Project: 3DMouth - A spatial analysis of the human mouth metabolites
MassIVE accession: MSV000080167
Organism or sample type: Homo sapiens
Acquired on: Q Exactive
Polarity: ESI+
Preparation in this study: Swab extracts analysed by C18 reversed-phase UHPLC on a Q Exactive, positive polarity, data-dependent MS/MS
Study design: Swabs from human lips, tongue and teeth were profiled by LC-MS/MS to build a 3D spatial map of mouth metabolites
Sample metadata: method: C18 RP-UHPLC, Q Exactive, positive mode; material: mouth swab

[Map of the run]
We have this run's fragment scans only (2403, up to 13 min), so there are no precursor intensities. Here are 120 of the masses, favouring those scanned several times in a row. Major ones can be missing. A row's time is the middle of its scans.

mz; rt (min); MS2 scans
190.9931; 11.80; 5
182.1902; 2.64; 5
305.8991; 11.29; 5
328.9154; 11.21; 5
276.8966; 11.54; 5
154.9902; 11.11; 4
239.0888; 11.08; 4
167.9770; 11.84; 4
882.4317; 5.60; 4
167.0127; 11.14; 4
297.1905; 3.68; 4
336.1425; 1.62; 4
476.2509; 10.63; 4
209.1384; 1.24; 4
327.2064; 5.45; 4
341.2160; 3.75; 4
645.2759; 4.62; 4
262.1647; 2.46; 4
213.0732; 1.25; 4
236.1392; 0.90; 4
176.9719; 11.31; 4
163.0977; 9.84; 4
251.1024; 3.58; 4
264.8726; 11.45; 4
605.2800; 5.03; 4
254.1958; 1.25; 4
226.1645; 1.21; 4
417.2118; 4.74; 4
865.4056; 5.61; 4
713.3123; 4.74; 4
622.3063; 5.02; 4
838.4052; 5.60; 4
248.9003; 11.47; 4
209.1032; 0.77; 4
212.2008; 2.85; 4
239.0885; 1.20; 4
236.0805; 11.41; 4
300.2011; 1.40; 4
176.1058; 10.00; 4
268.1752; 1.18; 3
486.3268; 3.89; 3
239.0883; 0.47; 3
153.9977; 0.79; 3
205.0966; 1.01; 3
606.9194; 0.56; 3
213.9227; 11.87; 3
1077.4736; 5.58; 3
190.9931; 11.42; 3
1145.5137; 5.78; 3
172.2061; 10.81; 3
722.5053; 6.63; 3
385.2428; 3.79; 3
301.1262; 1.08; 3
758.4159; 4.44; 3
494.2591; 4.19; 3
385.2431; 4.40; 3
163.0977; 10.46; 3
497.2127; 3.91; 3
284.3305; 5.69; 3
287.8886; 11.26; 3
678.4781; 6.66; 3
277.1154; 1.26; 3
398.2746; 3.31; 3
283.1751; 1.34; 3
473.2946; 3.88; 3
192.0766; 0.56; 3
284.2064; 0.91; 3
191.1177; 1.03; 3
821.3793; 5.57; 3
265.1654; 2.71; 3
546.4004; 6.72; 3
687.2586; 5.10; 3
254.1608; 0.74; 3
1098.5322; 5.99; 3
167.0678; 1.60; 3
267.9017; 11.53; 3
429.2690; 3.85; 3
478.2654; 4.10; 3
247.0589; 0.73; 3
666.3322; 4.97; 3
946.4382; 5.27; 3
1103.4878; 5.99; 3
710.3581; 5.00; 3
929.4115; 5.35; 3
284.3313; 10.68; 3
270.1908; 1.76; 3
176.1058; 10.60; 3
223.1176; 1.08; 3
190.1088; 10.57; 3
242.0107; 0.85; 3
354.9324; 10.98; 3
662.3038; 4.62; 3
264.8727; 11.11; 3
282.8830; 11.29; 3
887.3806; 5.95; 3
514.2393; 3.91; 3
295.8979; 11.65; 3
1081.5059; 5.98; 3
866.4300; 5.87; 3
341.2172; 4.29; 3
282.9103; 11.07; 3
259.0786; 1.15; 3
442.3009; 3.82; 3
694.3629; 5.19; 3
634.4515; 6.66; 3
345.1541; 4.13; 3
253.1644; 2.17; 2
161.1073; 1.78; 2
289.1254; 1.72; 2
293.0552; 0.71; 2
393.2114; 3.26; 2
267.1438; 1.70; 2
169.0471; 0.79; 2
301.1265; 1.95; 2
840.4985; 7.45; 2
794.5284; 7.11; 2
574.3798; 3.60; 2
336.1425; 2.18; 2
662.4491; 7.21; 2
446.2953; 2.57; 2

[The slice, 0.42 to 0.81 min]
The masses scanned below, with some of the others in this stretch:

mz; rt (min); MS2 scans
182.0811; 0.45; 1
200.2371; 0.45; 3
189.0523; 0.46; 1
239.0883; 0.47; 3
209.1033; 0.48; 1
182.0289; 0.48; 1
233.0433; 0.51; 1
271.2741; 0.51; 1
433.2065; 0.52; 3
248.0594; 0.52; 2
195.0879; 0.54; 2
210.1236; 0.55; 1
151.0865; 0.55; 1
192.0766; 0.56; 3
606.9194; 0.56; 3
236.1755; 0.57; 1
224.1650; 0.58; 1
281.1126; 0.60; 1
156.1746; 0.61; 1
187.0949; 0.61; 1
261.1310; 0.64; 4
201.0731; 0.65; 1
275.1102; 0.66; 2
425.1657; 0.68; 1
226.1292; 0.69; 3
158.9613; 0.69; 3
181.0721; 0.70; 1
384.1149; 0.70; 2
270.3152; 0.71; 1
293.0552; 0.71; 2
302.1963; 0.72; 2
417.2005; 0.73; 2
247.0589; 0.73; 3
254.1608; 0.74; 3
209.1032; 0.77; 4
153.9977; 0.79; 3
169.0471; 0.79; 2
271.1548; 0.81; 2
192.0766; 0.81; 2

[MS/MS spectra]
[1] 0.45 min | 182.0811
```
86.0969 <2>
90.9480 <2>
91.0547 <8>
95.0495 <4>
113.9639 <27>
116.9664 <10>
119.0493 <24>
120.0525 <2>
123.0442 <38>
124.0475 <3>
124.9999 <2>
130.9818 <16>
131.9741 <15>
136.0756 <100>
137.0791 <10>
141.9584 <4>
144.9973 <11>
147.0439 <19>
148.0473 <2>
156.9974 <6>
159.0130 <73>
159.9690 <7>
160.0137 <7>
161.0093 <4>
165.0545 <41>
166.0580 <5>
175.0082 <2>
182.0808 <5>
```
[M+H]+ of C9H11NO3, probably Tyrosine, NC(Cc1ccc(O)cc1)C(=O)O. (p = 0.85). Likely class: Carboxylic acids and derivatives.
Ranked candidates for C9H11NO3 [M+H]+:
  Tyrosine, NC(Cc1ccc(O)cc1)C(=O)O 0.85
  none of these 0.15
Annotated peaks:
  m/z 91.0547 C7H7+ benzyl/tropylium
  m/z 119.0493 C8H7O+ loss of CH5NO2
  m/z 123.0442 C7H7O2+ loss of C2H5NO
  m/z 136.0756 C8H10NO+ tyrosine immonium
  m/z 147.0439 C9H7O2+ loss of H2O + NH3
  m/z 165.0545 C9H9O3+ loss of NH3
  m/z 182.0808 precursor

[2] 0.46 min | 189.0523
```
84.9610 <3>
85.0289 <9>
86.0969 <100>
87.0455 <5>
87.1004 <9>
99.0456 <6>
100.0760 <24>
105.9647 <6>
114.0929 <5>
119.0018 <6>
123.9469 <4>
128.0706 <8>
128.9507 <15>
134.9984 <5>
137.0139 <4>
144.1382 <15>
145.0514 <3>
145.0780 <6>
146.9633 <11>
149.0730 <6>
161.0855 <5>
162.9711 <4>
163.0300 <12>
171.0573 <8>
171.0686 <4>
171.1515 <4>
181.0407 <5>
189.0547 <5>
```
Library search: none. No formula scored well. By mass alone: 99.0456 C5H7O2+, 85.0289 C4H5O2+.

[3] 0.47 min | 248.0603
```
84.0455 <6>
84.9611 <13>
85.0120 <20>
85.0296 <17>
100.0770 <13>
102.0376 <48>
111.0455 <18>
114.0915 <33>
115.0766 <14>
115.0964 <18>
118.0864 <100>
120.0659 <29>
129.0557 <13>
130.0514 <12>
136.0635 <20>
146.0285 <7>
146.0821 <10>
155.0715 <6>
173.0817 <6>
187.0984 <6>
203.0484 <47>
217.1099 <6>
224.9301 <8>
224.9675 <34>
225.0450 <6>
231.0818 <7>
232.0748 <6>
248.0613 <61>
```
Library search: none. No formula scored well. By mass alone: 118.0864 C5H12NO2+, 111.0455 C6H7O2+, 85.0296 C4H5O2+, 84.0455 C4H6NO+.

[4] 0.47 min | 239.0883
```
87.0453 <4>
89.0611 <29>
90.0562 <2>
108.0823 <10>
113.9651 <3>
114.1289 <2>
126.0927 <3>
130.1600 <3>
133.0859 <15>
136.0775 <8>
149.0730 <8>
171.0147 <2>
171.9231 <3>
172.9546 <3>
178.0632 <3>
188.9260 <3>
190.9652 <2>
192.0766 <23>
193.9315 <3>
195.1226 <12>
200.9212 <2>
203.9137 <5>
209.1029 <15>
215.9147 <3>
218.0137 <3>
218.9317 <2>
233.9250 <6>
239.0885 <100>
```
Tentative composition C10H16NaO5+. Another ion of the same compound would help confirm this.

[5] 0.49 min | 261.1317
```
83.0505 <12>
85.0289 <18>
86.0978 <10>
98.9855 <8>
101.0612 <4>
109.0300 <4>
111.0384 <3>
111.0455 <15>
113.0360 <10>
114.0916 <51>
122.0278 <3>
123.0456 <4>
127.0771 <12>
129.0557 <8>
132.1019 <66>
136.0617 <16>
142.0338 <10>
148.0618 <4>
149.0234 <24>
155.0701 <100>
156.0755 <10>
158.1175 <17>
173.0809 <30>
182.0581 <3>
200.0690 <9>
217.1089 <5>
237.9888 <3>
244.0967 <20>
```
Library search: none. No formula scored well. By mass alone: 86.0978 C5H12N+, 85.0289 C4H5O2+.

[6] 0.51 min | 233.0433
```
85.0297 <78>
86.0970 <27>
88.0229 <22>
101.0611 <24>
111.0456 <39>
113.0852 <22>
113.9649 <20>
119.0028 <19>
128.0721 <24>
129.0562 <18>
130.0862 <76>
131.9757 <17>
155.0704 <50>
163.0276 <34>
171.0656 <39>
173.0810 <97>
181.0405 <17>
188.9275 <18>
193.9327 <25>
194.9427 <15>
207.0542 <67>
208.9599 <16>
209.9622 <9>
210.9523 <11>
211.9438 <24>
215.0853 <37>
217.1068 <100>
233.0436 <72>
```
Likely inorganic or metal-containing ion. This scan alone may not settle the call. (p = 0.78)

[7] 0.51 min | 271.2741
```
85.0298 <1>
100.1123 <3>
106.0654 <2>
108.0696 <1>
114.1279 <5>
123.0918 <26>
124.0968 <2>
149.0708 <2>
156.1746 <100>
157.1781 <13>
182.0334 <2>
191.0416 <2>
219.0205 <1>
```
Ion C16H35N2O+, likely [M+H]+ of C16H34N2O; structure open. (p = 0.86).
Annotated peaks:
  m/z 114.1279 C7H16N+ loss of C9H19NO
  m/z 156.1746 C10H22N+ loss of C6H13NO

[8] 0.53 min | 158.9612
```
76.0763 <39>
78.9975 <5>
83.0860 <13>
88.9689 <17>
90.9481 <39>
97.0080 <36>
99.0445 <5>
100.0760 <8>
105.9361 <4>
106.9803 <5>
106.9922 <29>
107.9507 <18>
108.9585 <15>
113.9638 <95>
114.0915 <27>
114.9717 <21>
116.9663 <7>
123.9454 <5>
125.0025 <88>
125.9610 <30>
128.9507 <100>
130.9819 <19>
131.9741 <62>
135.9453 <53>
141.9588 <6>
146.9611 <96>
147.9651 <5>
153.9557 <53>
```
Likely inorganic or metal-containing ion. (p = 0.80)

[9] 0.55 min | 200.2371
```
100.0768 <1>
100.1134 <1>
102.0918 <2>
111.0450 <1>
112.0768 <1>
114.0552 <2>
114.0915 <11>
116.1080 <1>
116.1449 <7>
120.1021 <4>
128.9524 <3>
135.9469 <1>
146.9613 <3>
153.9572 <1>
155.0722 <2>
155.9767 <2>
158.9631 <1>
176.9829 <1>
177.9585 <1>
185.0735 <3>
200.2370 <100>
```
Tentative composition C13H30N+.

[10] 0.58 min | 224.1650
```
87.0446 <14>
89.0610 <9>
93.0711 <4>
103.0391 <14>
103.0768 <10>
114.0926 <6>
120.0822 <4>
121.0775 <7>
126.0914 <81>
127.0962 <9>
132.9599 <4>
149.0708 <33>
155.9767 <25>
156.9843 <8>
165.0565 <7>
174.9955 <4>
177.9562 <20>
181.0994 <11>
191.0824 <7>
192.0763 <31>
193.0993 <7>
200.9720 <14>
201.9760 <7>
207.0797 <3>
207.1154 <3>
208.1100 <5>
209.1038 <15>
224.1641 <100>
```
Tentative composition C13H22NO2+.

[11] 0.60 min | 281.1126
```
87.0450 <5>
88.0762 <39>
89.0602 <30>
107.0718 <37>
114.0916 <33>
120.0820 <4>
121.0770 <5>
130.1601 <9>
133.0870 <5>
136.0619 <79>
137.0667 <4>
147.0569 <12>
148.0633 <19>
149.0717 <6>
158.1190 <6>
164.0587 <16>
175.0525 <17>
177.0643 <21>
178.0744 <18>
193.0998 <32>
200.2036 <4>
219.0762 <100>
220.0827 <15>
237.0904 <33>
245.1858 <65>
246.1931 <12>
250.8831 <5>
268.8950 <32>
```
Tentative composition C13H17N2O5+. (p = 0.65).
Annotated peaks:
  m/z 87.0450 C4H7O2+ loss of C9H10N2O3
  m/z 88.0762 C4H10NO+ loss of C9H7NO4
  m/z 89.0602 C4H9O2+ loss of C9H8N2O3
  m/z 107.0718 C4H11O3+ loss of C9H6N2O2
  m/z 114.0916 C6H12NO+ loss of C7H5NO4
  m/z 121.0770 C7H9N2+ loss of C6H8O5
  m/z 136.0619 C4H10NO4+ loss of C9H7NO
  m/z 147.0569 C8H7N2O+ loss of C5H10O4
  m/z 149.0717 C8H9N2O+ loss of C5H8O4
  m/z 219.0762 C11H11N2O3+ loss of C2H6O2

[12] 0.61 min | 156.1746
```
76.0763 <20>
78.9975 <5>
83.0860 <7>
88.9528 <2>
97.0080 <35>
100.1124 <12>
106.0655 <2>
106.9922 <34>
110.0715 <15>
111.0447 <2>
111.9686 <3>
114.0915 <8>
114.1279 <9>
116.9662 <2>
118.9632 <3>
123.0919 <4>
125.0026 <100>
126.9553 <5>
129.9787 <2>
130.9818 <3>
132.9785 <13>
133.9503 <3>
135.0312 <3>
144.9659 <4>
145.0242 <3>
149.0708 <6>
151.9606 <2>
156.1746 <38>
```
Ion formula C10H22N+; adduct and structure open. Some main peaks are unassigned, so the spectrum may be mixed.

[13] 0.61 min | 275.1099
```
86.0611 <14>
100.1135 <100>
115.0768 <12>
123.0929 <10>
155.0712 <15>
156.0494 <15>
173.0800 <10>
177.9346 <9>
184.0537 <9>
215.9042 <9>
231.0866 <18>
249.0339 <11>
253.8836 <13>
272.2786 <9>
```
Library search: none. No formula scored well. By mass alone: 123.0929 C7H11N2+, 115.0768 C6H11O2+, 100.1135 C6H14N+, 86.0611 C4H8NO+.

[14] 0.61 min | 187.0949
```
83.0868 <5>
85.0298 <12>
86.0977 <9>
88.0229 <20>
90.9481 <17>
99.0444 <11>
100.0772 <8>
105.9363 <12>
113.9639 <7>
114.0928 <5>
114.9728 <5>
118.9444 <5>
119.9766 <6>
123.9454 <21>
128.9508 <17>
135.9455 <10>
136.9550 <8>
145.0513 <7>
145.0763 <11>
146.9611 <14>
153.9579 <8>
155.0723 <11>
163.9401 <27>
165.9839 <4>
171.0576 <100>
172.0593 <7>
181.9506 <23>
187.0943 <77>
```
Likely inorganic or metal-containing ion. This scan alone may not settle the call. (p = 0.78)

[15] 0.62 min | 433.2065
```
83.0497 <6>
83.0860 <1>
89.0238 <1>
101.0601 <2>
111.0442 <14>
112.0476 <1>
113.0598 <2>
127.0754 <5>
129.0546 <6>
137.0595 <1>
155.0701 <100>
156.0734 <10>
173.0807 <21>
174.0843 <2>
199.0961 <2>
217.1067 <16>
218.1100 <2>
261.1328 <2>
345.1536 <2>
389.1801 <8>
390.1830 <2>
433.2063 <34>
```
[M+H]+ of C20H32O10; best candidate, uncertain: 1,4,7,14,17,20-hexaoxacyclohexacosane-8,13,21,26-tetrone, O=C1CCCCC(=O)OCCOCCOC(=O)CCCCC(=O)OCCOCCO1. (p = 0.67).
Ranked candidates for C20H32O10 [M+H]+:
  1,4,7,14,17,20-hexaoxacyclohexacosane-8,13,21,26-tetrone, O=C1CCCCC(=O)OCCOCCOC(=O)CCCCC(=O)OCCOCCO1 0.67
  none of these 0.33
Annotated peaks:
  m/z 83.0497 C5H7O+
  m/z 111.0442 C6H7O2+
  m/z 127.0754 C7H11O2+
  m/z 129.0546 C6H9O3+
  m/z 173.0807 C8H13O4+
  m/z 217.1067 C10H17O5+
  m/z 389.1801 C18H29O9+ loss of C2H4O
  m/z 433.2063 precursor

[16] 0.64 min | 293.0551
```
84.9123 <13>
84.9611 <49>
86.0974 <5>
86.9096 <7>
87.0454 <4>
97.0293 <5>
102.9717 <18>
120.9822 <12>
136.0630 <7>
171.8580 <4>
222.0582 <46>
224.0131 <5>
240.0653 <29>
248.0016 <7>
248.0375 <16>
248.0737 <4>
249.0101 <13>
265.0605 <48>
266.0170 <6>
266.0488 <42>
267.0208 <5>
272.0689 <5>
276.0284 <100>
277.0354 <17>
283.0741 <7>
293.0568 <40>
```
Reads as iron adduct ion (FeC10H18N2O3Na+). (p = 0.80)

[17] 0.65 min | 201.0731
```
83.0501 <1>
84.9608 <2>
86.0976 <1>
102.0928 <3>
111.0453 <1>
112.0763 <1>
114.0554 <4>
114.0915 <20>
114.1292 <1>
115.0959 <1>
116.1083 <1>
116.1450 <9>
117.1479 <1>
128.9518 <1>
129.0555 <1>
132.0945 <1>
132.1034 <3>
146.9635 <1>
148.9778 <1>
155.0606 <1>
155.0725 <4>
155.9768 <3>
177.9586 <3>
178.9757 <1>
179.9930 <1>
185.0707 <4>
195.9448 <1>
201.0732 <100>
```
Tentative composition C7H14NaO5+. The call may need more than this one scan.

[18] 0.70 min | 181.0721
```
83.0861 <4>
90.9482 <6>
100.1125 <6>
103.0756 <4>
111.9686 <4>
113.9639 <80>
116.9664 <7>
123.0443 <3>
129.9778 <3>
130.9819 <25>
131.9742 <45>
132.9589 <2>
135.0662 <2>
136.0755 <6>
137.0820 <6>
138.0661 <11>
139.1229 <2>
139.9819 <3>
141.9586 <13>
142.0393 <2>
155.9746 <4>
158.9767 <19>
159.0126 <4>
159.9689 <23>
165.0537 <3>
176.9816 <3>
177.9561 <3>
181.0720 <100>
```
Ion C7H9N4O2+, likely [M+H]+ of C7H8N4O2; structure open. Some main peaks are unassigned, so the spectrum may be mixed.

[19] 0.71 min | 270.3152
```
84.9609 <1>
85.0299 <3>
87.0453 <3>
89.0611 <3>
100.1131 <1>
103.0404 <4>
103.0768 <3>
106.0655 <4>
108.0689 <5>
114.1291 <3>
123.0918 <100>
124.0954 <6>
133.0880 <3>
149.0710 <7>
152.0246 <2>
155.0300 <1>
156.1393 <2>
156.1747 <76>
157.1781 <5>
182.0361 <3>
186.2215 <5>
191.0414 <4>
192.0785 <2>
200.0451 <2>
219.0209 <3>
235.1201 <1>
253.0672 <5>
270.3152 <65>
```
Tentative composition C18H40N+.

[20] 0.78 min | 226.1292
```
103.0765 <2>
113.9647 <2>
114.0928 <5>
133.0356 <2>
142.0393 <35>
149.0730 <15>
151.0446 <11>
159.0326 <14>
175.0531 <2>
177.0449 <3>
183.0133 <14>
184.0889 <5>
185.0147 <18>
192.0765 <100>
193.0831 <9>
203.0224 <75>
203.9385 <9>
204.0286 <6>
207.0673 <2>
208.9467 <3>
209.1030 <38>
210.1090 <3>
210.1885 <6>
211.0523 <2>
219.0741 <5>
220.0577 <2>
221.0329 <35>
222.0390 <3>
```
Tentative composition C9H16N5O2+. Some main peaks are unassigned, so the spectrum may be mixed.

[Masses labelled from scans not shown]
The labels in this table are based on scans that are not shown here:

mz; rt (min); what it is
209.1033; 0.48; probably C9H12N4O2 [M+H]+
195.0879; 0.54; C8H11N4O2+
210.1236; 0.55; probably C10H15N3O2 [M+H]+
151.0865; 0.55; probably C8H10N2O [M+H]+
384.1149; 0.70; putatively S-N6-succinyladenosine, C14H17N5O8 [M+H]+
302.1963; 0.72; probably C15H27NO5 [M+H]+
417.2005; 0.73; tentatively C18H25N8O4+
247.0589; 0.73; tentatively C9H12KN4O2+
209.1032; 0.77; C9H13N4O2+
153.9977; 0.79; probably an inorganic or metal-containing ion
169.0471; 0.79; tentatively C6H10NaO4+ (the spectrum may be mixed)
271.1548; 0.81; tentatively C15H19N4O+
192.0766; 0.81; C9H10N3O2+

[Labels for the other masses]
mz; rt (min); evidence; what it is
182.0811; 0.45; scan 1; likely Tyrosine, C9H11NO3 [M+H]+
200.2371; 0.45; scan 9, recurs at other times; tentatively C13H30N+ (perhaps background, or a peak's tail)
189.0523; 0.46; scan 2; unlabelled
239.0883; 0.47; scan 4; tentatively C10H16NaO5+
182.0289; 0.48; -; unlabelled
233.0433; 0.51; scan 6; probably an inorganic or metal-containing ion
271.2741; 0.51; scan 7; probably C16H34N2O [M+H]+
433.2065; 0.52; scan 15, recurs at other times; tentatively 1,4,7,14,17,20-hexaoxacyclohexacosane-8,13,21,26-tetrone, C20H32O10 [M+H]+, usually a lab contaminant (perhaps background, or a peak's tail)
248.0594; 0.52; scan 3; unlabelled
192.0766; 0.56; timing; probably [M+H-NH3]+ of the molecule that gives 209.1033 (C9H12N4O2)
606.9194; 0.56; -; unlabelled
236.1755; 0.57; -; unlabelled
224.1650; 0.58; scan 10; tentatively C13H22NO2+
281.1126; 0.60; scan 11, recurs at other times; tentatively C13H17N2O5+ (perhaps background, or a peak's tail)
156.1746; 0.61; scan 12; probably C10H22N+ (the spectrum may be mixed)
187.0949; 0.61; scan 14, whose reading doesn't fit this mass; unlabelled
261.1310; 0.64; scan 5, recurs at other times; unlabelled (perhaps background, or a peak's tail)
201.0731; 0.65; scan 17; tentatively C7H14NaO5+
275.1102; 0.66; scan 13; unlabelled
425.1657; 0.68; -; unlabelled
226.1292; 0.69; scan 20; tentatively C9H16N5O2+ (the spectrum may be mixed)
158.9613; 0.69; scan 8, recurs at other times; probably an inorganic or metal-containing ion (perhaps background, or a peak's tail)
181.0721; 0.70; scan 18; probably C7H8N4O2 [M+H]+ (the spectrum may be mixed)
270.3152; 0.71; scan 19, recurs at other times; tentatively C18H40N+ (perhaps background, or a peak's tail)
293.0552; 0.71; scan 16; probably an iron adduct ion
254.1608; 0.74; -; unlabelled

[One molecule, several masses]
- At 0.48 min, 2 masses probably come from one molecule, C9H12N4O2: 209.1033 [M+H]+ and 192.0766 [M+H-NH3]+.